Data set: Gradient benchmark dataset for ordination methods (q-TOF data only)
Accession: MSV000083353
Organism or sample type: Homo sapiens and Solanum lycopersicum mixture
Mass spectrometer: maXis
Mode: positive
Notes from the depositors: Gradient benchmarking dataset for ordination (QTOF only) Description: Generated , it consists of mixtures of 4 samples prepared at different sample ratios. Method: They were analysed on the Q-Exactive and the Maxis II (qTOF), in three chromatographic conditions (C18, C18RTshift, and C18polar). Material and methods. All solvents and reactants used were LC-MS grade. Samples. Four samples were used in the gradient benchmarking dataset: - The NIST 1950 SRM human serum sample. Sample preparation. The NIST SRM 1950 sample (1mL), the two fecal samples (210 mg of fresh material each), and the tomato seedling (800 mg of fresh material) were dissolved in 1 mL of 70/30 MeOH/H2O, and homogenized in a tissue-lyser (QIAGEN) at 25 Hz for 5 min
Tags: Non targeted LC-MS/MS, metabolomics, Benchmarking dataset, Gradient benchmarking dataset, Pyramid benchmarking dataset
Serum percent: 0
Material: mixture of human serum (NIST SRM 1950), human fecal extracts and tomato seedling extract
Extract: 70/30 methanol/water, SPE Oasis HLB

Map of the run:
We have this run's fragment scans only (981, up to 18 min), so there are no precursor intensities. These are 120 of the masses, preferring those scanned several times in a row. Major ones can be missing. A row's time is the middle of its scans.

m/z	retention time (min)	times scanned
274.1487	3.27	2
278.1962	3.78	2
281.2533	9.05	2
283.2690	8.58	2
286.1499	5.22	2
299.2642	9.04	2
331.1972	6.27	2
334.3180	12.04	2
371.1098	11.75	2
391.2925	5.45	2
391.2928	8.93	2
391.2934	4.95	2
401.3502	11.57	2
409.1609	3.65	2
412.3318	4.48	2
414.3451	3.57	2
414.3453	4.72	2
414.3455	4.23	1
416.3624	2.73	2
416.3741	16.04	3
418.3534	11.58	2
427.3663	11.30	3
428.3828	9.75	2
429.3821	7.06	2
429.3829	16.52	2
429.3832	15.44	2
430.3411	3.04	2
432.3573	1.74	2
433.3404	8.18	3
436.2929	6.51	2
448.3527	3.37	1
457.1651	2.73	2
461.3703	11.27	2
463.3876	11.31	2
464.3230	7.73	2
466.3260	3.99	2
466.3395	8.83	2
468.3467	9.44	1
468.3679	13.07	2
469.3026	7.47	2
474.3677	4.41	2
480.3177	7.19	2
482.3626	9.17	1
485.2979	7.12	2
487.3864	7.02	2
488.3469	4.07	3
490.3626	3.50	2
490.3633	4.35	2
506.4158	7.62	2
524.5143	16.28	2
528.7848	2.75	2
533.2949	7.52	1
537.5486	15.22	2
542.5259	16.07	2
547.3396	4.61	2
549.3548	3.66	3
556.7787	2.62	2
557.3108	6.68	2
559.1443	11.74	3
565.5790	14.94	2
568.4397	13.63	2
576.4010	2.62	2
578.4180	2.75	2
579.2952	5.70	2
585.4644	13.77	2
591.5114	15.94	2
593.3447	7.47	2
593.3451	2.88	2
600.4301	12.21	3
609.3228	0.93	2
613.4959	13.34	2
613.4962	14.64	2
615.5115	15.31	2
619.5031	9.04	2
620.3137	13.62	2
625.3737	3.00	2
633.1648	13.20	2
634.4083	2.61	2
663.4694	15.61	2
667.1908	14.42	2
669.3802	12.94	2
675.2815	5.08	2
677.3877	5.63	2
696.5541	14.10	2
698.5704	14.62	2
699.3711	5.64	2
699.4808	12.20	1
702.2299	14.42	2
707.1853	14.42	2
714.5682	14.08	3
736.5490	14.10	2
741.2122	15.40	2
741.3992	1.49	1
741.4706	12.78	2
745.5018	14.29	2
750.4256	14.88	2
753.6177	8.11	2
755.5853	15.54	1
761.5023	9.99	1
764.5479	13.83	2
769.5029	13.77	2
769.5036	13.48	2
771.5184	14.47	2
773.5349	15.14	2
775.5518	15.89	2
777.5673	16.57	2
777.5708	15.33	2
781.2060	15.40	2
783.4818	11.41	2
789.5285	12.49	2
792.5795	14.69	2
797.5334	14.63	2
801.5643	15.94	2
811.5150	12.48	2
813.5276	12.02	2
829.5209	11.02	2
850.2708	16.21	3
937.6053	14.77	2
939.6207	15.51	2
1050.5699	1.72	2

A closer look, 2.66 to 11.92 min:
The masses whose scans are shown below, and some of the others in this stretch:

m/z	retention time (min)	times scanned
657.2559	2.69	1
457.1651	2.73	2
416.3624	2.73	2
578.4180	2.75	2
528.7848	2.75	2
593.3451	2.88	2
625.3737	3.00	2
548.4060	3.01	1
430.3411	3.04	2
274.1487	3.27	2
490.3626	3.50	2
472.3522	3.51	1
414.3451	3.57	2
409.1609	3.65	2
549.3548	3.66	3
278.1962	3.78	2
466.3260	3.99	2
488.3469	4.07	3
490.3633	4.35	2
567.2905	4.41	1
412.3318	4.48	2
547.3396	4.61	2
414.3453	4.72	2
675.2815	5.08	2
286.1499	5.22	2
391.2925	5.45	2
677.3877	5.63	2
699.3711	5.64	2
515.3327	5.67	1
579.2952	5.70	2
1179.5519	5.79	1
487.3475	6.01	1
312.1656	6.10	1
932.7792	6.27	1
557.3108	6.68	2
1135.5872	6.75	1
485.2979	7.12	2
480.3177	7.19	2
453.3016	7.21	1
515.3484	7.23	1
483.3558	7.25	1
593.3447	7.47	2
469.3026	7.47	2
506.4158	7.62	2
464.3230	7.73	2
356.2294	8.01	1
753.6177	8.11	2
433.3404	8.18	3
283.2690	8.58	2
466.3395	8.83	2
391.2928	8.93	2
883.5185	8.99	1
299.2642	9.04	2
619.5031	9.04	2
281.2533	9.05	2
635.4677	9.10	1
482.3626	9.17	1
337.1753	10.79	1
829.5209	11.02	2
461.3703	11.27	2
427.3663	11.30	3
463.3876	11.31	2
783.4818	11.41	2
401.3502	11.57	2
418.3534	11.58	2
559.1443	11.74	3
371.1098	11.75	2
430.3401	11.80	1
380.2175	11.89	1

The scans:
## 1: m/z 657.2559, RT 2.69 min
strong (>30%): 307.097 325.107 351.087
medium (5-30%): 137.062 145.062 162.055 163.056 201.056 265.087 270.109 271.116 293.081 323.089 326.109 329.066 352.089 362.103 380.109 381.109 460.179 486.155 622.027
Ion formula probably C34H41O13+. Estimated probability 0.52.
Peaks:
- 201.056 = C12H9O3+
- 265.087 = C17H13O3+
- 271.116 = C13H19O6+
- 293.081 = C18H13O4+
- 307.097 = C19H15O4+
- 323.089 = C19H15O5+
- 325.107 = C19H17O5+
- 329.066 = C17H13O7+
- 351.087 = C20H15O6+

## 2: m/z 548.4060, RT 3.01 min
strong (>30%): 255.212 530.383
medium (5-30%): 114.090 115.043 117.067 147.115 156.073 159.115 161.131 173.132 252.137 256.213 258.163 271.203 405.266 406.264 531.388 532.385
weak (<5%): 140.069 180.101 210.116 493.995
Ion formula probably C31H54N3O5+. Estimated probability 0.52.
Peaks:
- 114.090 = C6H12NO+
- 117.067 = C4H9N2O2+
- 140.069 = C7H10NO2+
- 147.115 = C11H15+
- 159.115 = C7H15N2O2+
- 161.131 = C12H17+
- 173.132 = C13H17+
- 180.101 = C10H14NO2+
- 252.137 = C17H18NO+
- 255.212 = C19H27+
- 405.266 = C24H37O5+

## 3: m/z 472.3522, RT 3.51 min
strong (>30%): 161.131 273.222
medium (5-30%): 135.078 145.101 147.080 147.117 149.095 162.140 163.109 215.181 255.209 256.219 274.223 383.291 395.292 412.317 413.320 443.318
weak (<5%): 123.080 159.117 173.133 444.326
Ion formula probably C22H50NO9+. The call may need more than this one scan. Some main peaks are unassigned, so the spectrum may be mixed.

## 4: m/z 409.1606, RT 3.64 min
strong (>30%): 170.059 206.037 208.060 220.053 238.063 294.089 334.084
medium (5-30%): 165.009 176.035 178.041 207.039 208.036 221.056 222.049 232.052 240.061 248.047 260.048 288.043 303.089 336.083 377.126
Reads as metal adduct ion. Estimated probability 0.68.

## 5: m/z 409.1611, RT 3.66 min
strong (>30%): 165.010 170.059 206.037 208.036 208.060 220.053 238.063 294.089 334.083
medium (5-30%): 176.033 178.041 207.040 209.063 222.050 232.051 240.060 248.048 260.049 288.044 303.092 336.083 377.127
Reads as metal adduct ion. Estimated probability 0.68.

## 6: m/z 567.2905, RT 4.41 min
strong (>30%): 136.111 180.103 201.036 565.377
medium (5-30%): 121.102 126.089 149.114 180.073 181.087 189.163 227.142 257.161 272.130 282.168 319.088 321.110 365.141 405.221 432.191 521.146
Ion formula probably C32H40N4NaO4+. Another ion of the same compound would help confirm this. Estimated probability 0.50.
Peaks:
- 121.102 = C9H13+
- 126.089 = C5H13NNaO+
- 180.073 = C6H11N3NaO2+
- 180.103 = C10H14NO2+
- 181.087 = C10H13O3+
- 319.088 = C20H12N2NaO+
- 365.141 = C21H18N4NaO+

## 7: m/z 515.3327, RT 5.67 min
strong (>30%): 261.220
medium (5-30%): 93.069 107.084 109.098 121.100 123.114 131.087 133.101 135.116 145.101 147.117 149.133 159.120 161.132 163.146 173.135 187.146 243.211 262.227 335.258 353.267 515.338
Ion formula probably C29H48NaO6+. A better scan would help confirm this. Estimated probability 0.76.
Peaks:
- 131.087 = C10H11+
- 133.101 = C10H13+
- 145.101 = C11H13+
- 147.117 = C11H15+
- 149.133 = C11H17+
- 161.132 = C12H17+
- 515.338 = C29H48NaO6+ (precursor)

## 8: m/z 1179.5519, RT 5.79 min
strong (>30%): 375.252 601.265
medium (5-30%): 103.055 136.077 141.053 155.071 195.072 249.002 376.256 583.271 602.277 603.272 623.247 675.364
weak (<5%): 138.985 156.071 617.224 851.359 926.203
A weak lead: SQMG 18:3, C27H46O11S, [2M+Na]+. Another ion of the same compound would help confirm this. Estimated probability 0.68.
Peaks:
- 103.055 = C8H7+
- 155.071 = C8H11O3+

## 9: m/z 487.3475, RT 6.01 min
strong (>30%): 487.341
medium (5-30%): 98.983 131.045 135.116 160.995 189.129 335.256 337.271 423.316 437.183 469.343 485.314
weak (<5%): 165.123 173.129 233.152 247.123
Ion formula probably C30H47O5+. A better scan would help confirm this.

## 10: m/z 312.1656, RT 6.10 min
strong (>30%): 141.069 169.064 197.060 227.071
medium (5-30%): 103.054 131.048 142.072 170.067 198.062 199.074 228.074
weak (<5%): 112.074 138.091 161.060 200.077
Ion formula probably C16H26NO3S+. Estimated probability 0.63.
Peaks:
- 103.054 = C8H7+
- 112.074 = C6H10NO+
- 131.048 = C9H7O+
- 138.091 = C8H12NO+
- 141.069 = C11H9+
- 161.060 = C10H9O2+
- 169.064 = C12H9O+
- 227.071 = C11H15O3S+ (loss of C5H11N)

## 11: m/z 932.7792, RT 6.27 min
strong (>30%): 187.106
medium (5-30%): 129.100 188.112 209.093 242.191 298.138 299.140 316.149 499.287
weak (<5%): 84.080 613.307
Ion formula probably C60H102NO6+. A better scan would help confirm this. Some main peaks are unassigned, so the spectrum may be mixed.

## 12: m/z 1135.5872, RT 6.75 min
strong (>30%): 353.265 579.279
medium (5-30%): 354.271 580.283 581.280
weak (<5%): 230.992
Ion formula probably C50H96NaO22S2+. Some main peaks are unassigned, so the spectrum may be mixed.

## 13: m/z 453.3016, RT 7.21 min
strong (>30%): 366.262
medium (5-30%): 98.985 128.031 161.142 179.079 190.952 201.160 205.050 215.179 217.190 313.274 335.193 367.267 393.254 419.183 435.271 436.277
Ion formula probably C27H42NaO4+. Another ion of the same compound would help confirm this.

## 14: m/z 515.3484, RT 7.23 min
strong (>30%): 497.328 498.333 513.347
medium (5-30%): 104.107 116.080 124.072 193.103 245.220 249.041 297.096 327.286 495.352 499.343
Ion formula probably C26H53NaO6P+. Another ion of the same compound would help confirm this.

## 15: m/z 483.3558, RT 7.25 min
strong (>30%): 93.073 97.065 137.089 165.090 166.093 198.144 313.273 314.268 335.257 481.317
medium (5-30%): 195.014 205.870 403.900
Ion formula probably C23H52N2O6P+. Another ion of the same compound would help confirm this. Estimated probability 0.76.
Peaks:
- 97.065 = C6H9O+
- 165.090 = C10H13O2+
- 313.273 = C19H37O3+
- 314.268 = C18H36NO3+

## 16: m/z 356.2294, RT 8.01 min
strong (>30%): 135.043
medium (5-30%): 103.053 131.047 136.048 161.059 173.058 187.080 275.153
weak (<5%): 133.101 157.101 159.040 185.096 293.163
Ion formula probably C19H34NO3S+. Estimated probability 0.65.
Peaks:
- 103.053 = C8H7+
- 131.047 = C9H7O+
- 133.101 = C10H13+
- 135.043 = C8H7O2+
- 157.101 = C12H13+
- 161.059 = C10H9O2+
- 173.058 = C11H9O2+
- 185.096 = C13H13O+
- 187.080 = C9H15O2S+

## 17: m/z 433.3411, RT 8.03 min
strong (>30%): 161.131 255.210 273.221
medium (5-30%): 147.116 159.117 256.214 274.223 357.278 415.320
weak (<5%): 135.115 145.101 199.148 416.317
Ion formula probably C29H46NaO+. Another ion of the same compound would help confirm this. Estimated probability 0.61.
Peaks:
- 145.101 = C11H13+
- 159.117 = C12H15+
- 199.148 = C15H19+

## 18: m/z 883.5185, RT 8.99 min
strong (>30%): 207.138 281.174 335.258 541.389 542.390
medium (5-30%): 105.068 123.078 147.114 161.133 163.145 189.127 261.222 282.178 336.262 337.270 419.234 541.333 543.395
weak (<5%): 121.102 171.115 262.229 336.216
C46H75O16+; most likely C46H74O16 as [M+H]+. No structure assigned. Estimated probability 0.82.
Peaks:
- 105.068 = C8H9+
- 121.102 = C9H13+
- 161.133 = C12H17+
- 171.115 = C13H15+
- 189.127 = C13H17O+
- 207.138 = C13H19O2+
- 261.222 = C18H29O+
- 281.174 = C16H25O4+
- 335.258 = C21H35O3+
- 337.270 = C21H37O3+
- 419.234 = C31H31O+
- 541.333 = C29H49O9+

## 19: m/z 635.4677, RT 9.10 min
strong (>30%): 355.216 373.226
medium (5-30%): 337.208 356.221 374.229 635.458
Ion formula probably C36H68KO6+. Another ion of the same compound would help confirm this. Some main peaks are unassigned, so the spectrum may be mixed.

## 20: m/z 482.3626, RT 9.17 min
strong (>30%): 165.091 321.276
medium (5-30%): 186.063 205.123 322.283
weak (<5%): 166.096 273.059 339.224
Ion formula probably C31H48NO3+. Another ion of the same compound would help confirm this. Estimated probability 0.51.
Peaks:
- 165.091 = C10H13O2+
- 205.123 = C13H17O2+
- 321.276 = C21H37O2+

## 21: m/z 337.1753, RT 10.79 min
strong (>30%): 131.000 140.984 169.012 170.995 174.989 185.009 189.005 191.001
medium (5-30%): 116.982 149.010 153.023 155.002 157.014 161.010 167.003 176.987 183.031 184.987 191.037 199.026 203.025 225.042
Reads as metal adduct ion. A better scan would help confirm this. Estimated probability 0.67.

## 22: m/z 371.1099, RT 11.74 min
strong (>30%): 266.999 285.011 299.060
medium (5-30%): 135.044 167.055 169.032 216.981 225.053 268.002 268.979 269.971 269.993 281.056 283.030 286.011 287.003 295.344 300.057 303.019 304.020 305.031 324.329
Reads as siloxane background ion. Estimated probability 0.95.

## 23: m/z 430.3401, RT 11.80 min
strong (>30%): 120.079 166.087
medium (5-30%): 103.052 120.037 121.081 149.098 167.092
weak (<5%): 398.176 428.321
Ion formula probably C28H45O3+. The selected precursor is its M+1 isotope peak. Estimated probability 0.52.

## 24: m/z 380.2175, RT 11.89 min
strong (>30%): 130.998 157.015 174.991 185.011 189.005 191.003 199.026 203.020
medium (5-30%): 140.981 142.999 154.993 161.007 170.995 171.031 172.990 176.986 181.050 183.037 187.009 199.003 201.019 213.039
Reads as metal adduct ion. Estimated probability 0.65.

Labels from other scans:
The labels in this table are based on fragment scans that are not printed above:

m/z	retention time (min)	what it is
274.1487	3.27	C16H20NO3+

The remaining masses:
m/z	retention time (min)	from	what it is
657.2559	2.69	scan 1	tentatively C34H41O13+
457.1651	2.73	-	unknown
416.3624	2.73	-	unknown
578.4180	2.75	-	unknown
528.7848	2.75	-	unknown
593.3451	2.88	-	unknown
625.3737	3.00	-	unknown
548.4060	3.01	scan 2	tentatively C31H54N3O5+
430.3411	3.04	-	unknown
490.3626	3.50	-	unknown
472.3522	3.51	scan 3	tentatively C22H50NO9+ (the spectrum may be mixed)
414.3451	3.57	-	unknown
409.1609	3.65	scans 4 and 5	probably a metal adduct ion
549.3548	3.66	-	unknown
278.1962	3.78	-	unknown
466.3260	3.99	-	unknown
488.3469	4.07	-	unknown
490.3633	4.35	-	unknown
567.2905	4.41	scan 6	tentatively C32H40N4NaO4+
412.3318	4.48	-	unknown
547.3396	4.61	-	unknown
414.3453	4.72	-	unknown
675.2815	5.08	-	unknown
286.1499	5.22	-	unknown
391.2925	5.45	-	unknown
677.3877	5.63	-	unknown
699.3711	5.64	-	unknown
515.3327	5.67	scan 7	tentatively C29H48NaO6+
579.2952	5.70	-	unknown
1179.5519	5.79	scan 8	tentatively SQMG 18:3, C27H46O11S [2M+Na]+
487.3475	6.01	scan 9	tentatively C30H47O5+
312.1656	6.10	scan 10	tentatively C16H26NO3S+
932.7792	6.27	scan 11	tentatively C60H102NO6+ (the spectrum may be mixed)
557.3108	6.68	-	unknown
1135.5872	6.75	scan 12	tentatively C50H96NaO22S2+ (the spectrum may be mixed)
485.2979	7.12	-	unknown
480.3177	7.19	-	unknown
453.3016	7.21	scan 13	tentatively C27H42NaO4+
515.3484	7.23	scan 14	tentatively C26H53NaO6P+
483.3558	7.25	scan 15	tentatively C23H52N2O6P+
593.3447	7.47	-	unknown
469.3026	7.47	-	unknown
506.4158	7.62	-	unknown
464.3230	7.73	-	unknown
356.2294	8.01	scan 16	tentatively C19H34NO3S+
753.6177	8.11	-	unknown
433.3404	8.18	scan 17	tentatively C29H46NaO+
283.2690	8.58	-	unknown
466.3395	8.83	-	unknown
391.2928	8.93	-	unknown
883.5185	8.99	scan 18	probably C46H74O16 [M+H]+
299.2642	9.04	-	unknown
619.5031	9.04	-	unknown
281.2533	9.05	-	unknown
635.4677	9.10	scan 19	tentatively C36H68KO6+ (the spectrum may be mixed)
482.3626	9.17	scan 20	tentatively C31H48NO3+
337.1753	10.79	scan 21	probably a metal adduct ion
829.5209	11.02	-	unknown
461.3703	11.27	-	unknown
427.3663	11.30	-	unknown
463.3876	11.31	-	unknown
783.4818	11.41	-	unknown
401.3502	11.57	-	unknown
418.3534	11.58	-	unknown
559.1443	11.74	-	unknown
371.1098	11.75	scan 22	probably a siloxane background ion
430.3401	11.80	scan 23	perhaps an isotope peak of C28H45O3+
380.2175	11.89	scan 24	probably a metal adduct ion